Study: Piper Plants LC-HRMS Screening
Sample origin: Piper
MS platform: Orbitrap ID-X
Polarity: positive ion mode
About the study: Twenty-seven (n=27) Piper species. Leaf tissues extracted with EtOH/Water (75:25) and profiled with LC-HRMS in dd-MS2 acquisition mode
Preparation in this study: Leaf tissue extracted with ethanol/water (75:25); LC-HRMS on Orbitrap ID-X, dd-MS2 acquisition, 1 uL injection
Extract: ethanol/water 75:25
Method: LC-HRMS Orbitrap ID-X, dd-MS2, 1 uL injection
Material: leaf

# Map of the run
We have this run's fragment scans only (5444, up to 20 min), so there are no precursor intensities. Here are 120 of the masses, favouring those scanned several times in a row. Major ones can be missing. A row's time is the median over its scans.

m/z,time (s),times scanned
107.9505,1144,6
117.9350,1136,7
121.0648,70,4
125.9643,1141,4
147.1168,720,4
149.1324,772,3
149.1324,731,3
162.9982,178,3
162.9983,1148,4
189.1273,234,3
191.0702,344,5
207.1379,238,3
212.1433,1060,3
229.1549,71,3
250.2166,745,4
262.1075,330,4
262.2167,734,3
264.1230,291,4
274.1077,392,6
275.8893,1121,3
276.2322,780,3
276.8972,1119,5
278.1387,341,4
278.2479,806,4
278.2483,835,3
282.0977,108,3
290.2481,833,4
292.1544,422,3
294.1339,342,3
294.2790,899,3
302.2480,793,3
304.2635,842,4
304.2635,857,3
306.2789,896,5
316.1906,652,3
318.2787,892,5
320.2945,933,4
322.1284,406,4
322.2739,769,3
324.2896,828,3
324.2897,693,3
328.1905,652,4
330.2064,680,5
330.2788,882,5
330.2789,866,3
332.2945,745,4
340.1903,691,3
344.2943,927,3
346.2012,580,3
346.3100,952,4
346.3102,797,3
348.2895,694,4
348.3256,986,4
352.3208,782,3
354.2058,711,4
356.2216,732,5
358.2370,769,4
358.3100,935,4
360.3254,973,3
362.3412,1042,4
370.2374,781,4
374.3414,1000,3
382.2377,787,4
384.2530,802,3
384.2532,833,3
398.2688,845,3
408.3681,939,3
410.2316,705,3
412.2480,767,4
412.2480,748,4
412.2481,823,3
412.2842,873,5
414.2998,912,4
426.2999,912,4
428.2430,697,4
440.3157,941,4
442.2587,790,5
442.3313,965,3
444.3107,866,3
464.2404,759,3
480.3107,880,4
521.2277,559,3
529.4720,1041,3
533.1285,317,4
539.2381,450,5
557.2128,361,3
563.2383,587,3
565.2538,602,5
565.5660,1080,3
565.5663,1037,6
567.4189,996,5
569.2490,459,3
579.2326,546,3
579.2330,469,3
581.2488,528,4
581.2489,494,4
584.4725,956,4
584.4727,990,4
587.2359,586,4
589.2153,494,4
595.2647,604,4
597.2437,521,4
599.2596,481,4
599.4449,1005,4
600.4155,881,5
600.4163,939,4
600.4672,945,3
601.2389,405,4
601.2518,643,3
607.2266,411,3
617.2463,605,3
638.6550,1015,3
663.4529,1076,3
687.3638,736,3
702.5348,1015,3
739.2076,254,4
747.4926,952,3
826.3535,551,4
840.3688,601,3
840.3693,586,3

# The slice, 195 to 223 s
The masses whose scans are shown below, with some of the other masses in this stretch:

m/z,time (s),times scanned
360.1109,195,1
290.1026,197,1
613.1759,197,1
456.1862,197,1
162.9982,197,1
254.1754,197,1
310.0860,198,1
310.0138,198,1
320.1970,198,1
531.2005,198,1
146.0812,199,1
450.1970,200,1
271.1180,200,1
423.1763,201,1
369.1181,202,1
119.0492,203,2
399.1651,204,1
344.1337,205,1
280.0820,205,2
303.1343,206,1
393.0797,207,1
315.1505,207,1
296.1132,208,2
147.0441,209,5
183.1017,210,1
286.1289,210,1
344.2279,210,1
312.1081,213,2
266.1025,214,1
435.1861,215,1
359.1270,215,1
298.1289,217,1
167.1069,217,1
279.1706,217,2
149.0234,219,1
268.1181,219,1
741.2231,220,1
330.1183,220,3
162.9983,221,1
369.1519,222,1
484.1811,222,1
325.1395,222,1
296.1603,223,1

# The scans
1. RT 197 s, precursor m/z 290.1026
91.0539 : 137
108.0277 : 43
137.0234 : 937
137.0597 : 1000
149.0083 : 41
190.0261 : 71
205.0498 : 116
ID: The ion is C15H16NO5+. Confidence 1.00.
Annotated peaks: 205.0498 C11H9O4+ (loss of C4H7NO) | 137.0597 C8H9O2+ | 137.0234 C7H5O3+ | 91.0539 C7H7+

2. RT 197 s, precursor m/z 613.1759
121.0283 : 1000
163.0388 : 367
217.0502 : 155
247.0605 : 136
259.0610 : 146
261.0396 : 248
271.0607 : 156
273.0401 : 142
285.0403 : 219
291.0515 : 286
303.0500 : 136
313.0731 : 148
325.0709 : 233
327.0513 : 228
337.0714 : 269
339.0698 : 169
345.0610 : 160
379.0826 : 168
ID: Ion C27H33O16+, likely [M+H]+ of C27H32O16; structure open. Confidence 0.97.
Annotated peaks: 345.0610 C17H13O8+ | 339.0698 C15H15O9+ | 325.0709 C18H13O6+ | 303.0500 C15H11O7+ | 261.0396 C13H9O6+ | 247.0605 C13H11O5+ | 163.0388 C9H7O3+ | 121.0283 C7H5O2+
Structure candidates for C27H32O16 [M+H]+, most likely first: O=C(CC(=O)c1c(O)c(C2OC(CO)C(O)C(O)C2O)c(O)c(C2OC(CO)C(O)C(O)C2O)c1O)c1ccc(O)cc1, p=0.48 | O=C1CC(O)(c2ccc(O)cc2)Oc2c1c(O)c(C1OC(CO)C(O)C(O)C1O)c(O)c2C1OC(CO)C(O)C(O)C1O, p=0.11 | not listed, p=0.41

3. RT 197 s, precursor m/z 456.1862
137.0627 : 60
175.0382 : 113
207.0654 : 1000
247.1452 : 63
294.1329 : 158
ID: Tentative composition C21H30NO10+. Confidence 0.53.
Annotated peaks: 294.1329 C15H20NO5+ | 207.0654 C11H11O4+ | 175.0382 C10H7O3+

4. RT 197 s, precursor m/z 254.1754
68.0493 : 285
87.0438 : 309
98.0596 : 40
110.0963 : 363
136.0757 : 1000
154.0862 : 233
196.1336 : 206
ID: The ion is C14H24NO3+. Confidence 0.93.
Annotated peaks: 196.1336 C11H18NO2+ (loss of C3H6O) | 154.0862 C8H12NO2+ | 136.0757 C8H10NO+ | 110.0963 C7H12N+ | 98.0596 C5H8NO+ | 87.0438 C4H7O2+ | 68.0493 C4H6N+

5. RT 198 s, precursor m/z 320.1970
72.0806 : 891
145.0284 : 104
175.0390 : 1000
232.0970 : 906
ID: Ion C17H26N3O3+, likely [M+H]+ of C17H25N3O3; structure open. Confidence 0.98.
Annotated peaks: 232.0970 C13H14NO3+ (loss of C4H12N2) | 175.0390 C10H7O3+ | 145.0284 C9H5O2+ | 72.0806 C4H10N+
Structure candidates for C17H25N3O3 [M+H]+, most likely first: NCCCNCCCCNC(=O)C=Cc1ccc2c(c1)OCO2 (in silico), p=0.16 | not listed, p=0.84

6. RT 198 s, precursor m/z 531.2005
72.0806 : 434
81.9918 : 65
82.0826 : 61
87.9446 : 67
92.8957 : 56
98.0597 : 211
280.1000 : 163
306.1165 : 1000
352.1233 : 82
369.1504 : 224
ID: Low-mass fragments fit 98.0597 C5H8NO+, 72.0806 C4H10N+.

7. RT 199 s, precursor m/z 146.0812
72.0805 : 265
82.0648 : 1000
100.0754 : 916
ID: Ion C6H12NO3+, likely [M+H]+ of C6H11NO3; structure open. Confidence 0.99.
Annotated peaks: 100.0754 C5H10NO+ (loss of CH2O2) | 82.0648 C5H8N+ (loss of CH2O2 + H2O) | 72.0805 C4H10N+ (loss of C2H2O3)
Structure candidates for C6H11NO3 [M+H]+, most likely first: CN1CC(O)CC1C(=O)O, p=0.37 | O=C(O)C1CCC(O)CN1, p=0.07 | (4-hydroxy-1-methylpyrrolidin-2-yl) formate, CN1CC(O)CC1OC=O, p=0.04 | not listed, p=0.52

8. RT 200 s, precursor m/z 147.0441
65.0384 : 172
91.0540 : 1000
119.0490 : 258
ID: The ion is C9H7O2+. Confidence 1.00.
Annotated peaks: 119.0490 C8H7O+ (loss of CO) | 91.0540 C7H7+ (loss of C2O2) | 65.0384 C5H5+ (loss of C4H2O2)

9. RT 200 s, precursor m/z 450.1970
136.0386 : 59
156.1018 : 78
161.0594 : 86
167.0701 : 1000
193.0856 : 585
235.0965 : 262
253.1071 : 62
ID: The ion is C19H32NO11+. Confidence 0.97.
Annotated peaks: 253.1071 C13H17O5+ | 235.0965 C13H15O4+ | 193.0856 C11H13O3+ | 167.0701 C9H11O3+ | 161.0594 C10H9O2+ | 156.1018 C8H14NO2+

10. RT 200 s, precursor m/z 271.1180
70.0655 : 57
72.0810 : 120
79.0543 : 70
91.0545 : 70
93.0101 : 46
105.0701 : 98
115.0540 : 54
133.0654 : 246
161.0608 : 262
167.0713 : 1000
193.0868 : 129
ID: Tentative composition C13H19O6+.

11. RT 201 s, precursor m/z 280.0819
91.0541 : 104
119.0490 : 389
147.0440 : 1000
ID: The ion is C13H14NO6+. Confidence 0.99.
Annotated peaks: 147.0440 C9H7O2+ | 119.0490 C8H7O+ | 91.0541 C7H7+

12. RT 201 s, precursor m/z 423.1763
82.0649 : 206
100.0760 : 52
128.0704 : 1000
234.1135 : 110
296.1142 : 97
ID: Candidate ion formulas, none certain: C20H27N2O8+ 0.66. The first would be C20H26N2O8 as [M+H]+. Assuming C20H27N2O8+: peaks explained: 128.0704 C6H10NO2+, 100.0760 C5H10NO+, 82.0649 C5H8N+.

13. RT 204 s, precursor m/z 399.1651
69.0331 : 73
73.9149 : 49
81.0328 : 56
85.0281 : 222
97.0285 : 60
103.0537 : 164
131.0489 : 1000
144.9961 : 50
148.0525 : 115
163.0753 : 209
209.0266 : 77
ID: [M+H-H2O]+ of C19H28O10; a weak lead is COc1cc(C=CCO)ccc1OC(CO)COC1OC(CO)C(O)C(O)C1O or something close to it. Confidence 0.50.
Annotated peaks: 163.0753 C10H11O2+ | 148.0525 C9H8O2+• | 131.0489 C9H7O+ | 103.0537 C8H7+ | 97.0285 C5H5O2+ | 85.0281 C4H5O2+ | 81.0328 C5H5O+ | 69.0331 C4H5O+
Structure candidates for C19H28O10 [M+H-H2O]+, most likely first: COc1cc(C=CCO)ccc1OC(CO)COC1OC(CO)C(O)C(O)C1O, p=0.14 | COc1cc(C=CCOC(CO)COC2OC(CO)C(O)C(O)C2O)ccc1O, p=0.04 | not listed, p=0.82

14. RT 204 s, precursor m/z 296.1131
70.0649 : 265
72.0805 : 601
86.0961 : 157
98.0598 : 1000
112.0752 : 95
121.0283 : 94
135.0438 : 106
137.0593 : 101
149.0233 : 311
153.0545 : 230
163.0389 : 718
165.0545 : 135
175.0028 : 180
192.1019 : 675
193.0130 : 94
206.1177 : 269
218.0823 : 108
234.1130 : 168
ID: Ion C14H18NO6+, likely [M+H]+ of C14H17NO6; structure open. Confidence 0.92.
Annotated peaks: 206.1177 C12H16NO2+ (loss of C2H2O4) | 193.0130 C9H5O5+ | 192.1019 C11H14NO2+ | 165.0545 C9H9O3+ | 163.0389 C9H7O3+ | 153.0545 C8H9O3+ | 149.0233 C8H5O3+ | 137.0593 C8H9O2+ | 135.0438 C8H7O2+ | 121.0283 C7H5O2+ | 112.0752 C6H10NO+ | 98.0598 C5H8NO+ | 86.0961 C5H12N+ | 72.0805 C4H10N+ | 70.0649 C4H8N+

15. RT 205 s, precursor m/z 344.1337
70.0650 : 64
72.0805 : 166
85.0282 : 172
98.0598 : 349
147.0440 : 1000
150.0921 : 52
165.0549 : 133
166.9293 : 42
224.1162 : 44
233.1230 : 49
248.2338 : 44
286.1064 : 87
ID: The ion is C15H22NO8+. Confidence 0.99.
Annotated peaks: 165.0549 C9H9O3+ | 147.0440 C9H7O2+ | 85.0282 C4H5O2+

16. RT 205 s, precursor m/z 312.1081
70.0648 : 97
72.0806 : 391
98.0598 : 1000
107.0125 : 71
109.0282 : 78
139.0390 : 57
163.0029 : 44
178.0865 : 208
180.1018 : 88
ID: The ion is C14H18NO7+. Another ion of the same compound would help confirm this. Confidence 0.93.
Annotated peaks: 180.1018 C10H14NO2+ | 178.0865 C10H12NO2+ | 139.0390 C7H7O3+ | 109.0282 C6H5O2+ | 98.0598 C5H8NO+ | 72.0806 C4H10N+ | 70.0648 C4H8N+

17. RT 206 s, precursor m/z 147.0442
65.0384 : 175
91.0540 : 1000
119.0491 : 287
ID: The ion is C9H7O2+. Confidence 1.00.
Annotated peaks: 119.0491 C8H7O+ (loss of CO) | 91.0540 C7H7+ (loss of C2O2) | 65.0384 C5H5+ (loss of C4H2O2)

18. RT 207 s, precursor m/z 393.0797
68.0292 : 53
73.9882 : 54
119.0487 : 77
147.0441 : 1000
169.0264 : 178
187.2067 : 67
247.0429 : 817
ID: Ion C16H18NaO10+, likely [M+Na]+ of C16H18O10; structure open. Confidence 0.98.
Annotated peaks: 169.0264 C9H6NaO2+ | 147.0441 C9H7O2+ | 119.0487 C8H7O+

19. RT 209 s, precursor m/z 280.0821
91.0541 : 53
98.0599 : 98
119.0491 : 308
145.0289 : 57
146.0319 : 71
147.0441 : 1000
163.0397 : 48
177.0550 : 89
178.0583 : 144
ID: The ion is C13H14NO6+. Confidence 0.99.
Annotated peaks: 177.0550 C10H9O3+ | 147.0441 C9H7O2+ | 145.0289 C9H5O2+ | 119.0491 C8H7O+ | 98.0599 C5H8NO+ | 91.0541 C7H7+

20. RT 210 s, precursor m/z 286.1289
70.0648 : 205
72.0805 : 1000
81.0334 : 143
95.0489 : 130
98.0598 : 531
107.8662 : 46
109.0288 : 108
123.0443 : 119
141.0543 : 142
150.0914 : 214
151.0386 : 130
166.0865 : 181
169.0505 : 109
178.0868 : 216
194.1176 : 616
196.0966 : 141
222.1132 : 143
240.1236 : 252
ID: The ion is C13H20NO6+. Confidence 0.96.
Annotated peaks: 196.0966 C10H14NO3+ (loss of C3H6O3) | 194.1176 C11H16NO2+ (loss of C2H4O4) | 178.0868 C10H12NO2+ | 166.0865 C9H12NO2+ | 151.0386 C8H7O3+ | 150.0914 C9H12NO+ | 141.0543 C7H9O3+ | 123.0443 C7H7O2+ | 109.0288 C6H5O2+ | 98.0598 C5H8NO+ | 95.0489 C6H7O+ | 81.0334 C5H5O+ | 72.0805 C4H10N+ | 70.0648 C4H8N+

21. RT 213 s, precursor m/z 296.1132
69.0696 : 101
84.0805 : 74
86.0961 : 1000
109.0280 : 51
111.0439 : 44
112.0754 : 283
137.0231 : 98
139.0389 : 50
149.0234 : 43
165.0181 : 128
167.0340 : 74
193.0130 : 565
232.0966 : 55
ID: Ion C14H18NO6+, likely [M+H]+ of C14H17NO6; structure open. Confidence 0.84.
Annotated peaks: 232.0966 C13H14NO3+ (loss of CH2O2 + H2O) | 193.0130 C9H5O5+ | 167.0340 C8H7O4+ | 165.0181 C8H5O4+ | 149.0234 C8H5O3+ | 139.0389 C7H7O3+ | 137.0231 C7H5O3+ | 112.0754 C6H10NO+ | 111.0439 C6H7O2+ | 109.0280 C6H5O2+ | 86.0961 C5H12N+ | 84.0805 C5H10N+ | 69.0696 C5H9+

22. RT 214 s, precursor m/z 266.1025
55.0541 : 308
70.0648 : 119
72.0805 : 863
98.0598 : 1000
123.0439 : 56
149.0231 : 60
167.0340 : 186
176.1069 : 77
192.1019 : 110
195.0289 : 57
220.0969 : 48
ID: Ion C13H16NO5+, likely [M+H]+ of C13H15NO5; structure open. Confidence 0.97.
Annotated peaks: 220.0969 C12H14NO3+ (loss of CH2O2) | 195.0289 C9H7O5+ (loss of C4H9N) | 192.1019 C11H14NO2+ (loss of C2H2O3) | 176.1069 C11H14NO+ (loss of C2H2O4) | 167.0340 C8H7O4+ (loss of C5H9NO) | 149.0231 C8H5O3+ | 123.0439 C7H7O2+ | 98.0598 C5H8NO+ | 72.0805 C4H10N+ | 70.0648 C4H8N+ | 55.0541 C4H7+

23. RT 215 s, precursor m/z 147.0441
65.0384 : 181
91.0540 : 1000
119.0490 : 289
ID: The ion is C9H7O2+. Confidence 1.00.
Annotated peaks: 119.0490 C8H7O+ (loss of CO) | 91.0540 C7H7+ (loss of C2O2) | 65.0384 C5H5+ (loss of C4H2O2)

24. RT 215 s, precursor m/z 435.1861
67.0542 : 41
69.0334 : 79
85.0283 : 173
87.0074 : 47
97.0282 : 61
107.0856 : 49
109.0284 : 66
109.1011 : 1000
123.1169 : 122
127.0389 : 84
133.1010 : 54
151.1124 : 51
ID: Ion C19H31O11+, likely [M+H]+ of C19H30O11; structure open. Confidence 0.80.
Annotated peaks: 151.1124 C10H15O+ | 133.1010 C10H13+ | 127.0389 C6H7O3+ | 123.1169 C9H15+ | 109.1011 C8H13+ | 109.0284 C6H5O2+ | 107.0856 C8H11+ | 97.0282 C5H5O2+ | 87.0074 C3H3O3+ | 85.0283 C4H5O2+ | 69.0334 C4H5O+ | 67.0542 C5H7+

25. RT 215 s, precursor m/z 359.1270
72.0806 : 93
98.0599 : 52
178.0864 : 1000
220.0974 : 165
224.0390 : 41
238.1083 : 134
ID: Low-mass fragments fit 98.0599 C5H8NO+, 72.0806 C4H10N+.

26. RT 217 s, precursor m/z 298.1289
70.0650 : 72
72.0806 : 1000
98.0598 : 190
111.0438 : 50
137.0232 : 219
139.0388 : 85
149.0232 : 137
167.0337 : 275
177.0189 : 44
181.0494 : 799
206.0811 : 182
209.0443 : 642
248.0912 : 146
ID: Tentative composition C14H20NO6+. Confidence 0.78.
Annotated peaks: 248.0912 C13H14NO4+ | 209.0443 C10H9O5+ (loss of C4H11NO) | 206.0811 C11H12NO3+ (loss of C3H8O3) | 181.0494 C9H9O4+ | 167.0337 C8H7O4+ | 149.0232 C8H5O3+ | 139.0388 C7H7O3+ | 137.0232 C7H5O3+ | 111.0438 C6H7O2+ | 98.0598 C5H8NO+ | 72.0806 C4H10N+ | 70.0650 C4H8N+

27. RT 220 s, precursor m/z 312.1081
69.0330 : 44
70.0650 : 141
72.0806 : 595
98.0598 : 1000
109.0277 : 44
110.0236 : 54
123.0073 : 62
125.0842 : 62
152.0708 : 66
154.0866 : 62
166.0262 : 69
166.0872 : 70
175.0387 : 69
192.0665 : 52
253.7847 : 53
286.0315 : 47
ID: The ion is C14H18NO7+. Another ion of the same compound would help confirm this. Confidence 0.94.
Annotated peaks: 175.0387 C10H7O3+ | 154.0866 C8H12NO2+ | 152.0708 C8H10NO2+ | 110.0236 C5H4NO2+ | 109.0277 C6H5O2+ | 98.0598 C5H8NO+ | 72.0806 C4H10N+ | 70.0650 C4H8N+ | 69.0330 C4H5O+

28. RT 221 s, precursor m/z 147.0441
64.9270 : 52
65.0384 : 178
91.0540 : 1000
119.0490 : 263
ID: The ion is C9H7O2+. May be an in-source fragment. Confidence 1.00.
Annotated peaks: 119.0490 C8H7O+ (loss of CO) | 91.0540 C7H7+ (loss of C2O2) | 65.0384 C5H5+ (loss of C4H2O2)

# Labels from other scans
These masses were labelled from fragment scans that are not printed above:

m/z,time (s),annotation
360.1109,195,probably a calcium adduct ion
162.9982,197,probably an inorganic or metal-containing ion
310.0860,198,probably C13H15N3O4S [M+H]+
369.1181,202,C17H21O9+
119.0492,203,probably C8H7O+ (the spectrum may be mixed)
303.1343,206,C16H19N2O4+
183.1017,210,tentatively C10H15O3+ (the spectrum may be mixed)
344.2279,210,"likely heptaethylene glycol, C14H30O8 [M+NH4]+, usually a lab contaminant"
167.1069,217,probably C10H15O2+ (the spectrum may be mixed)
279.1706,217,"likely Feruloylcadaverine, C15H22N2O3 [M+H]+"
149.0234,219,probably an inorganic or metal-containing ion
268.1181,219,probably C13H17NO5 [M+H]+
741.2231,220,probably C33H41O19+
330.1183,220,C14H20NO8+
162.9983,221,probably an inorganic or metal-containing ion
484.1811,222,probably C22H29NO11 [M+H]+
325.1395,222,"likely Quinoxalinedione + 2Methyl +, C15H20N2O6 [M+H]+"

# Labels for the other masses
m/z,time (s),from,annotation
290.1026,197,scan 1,C15H16NO5+
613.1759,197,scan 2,probably C27H32O16 [M+H]+
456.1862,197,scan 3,tentatively C21H30NO10+
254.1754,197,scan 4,C14H24NO3+
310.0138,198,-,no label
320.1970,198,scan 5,probably C17H25N3O3 [M+H]+
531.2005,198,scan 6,no label
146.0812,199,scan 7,probably C6H11NO3 [M+H]+
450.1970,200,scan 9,C19H32NO11+
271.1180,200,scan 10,tentatively C13H19O6+
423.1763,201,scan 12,no label
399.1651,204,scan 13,"tentatively COc1cc(C=CCO)ccc1OC(CO)COC1OC(CO)C(O)C(O)C1O or an isomer, C19H28O10 [M+H-H2O]+"
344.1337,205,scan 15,C15H22NO8+
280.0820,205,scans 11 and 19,C13H14NO6+
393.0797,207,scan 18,probably C16H18O10 [M+Na]+
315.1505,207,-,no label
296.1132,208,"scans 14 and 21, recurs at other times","probably C14H17NO6 [M+H]+ (perhaps background, or a peak's tail)"
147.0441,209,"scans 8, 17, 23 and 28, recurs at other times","C9H7O2+ (perhaps background, or a peak's tail)"
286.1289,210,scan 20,C13H20NO6+
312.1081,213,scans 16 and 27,probably C14H18NO7+
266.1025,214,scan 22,probably C13H15NO5 [M+H]+
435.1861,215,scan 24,probably C19H30O11 [M+H]+
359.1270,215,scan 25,no label
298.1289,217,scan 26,tentatively C14H20NO6+
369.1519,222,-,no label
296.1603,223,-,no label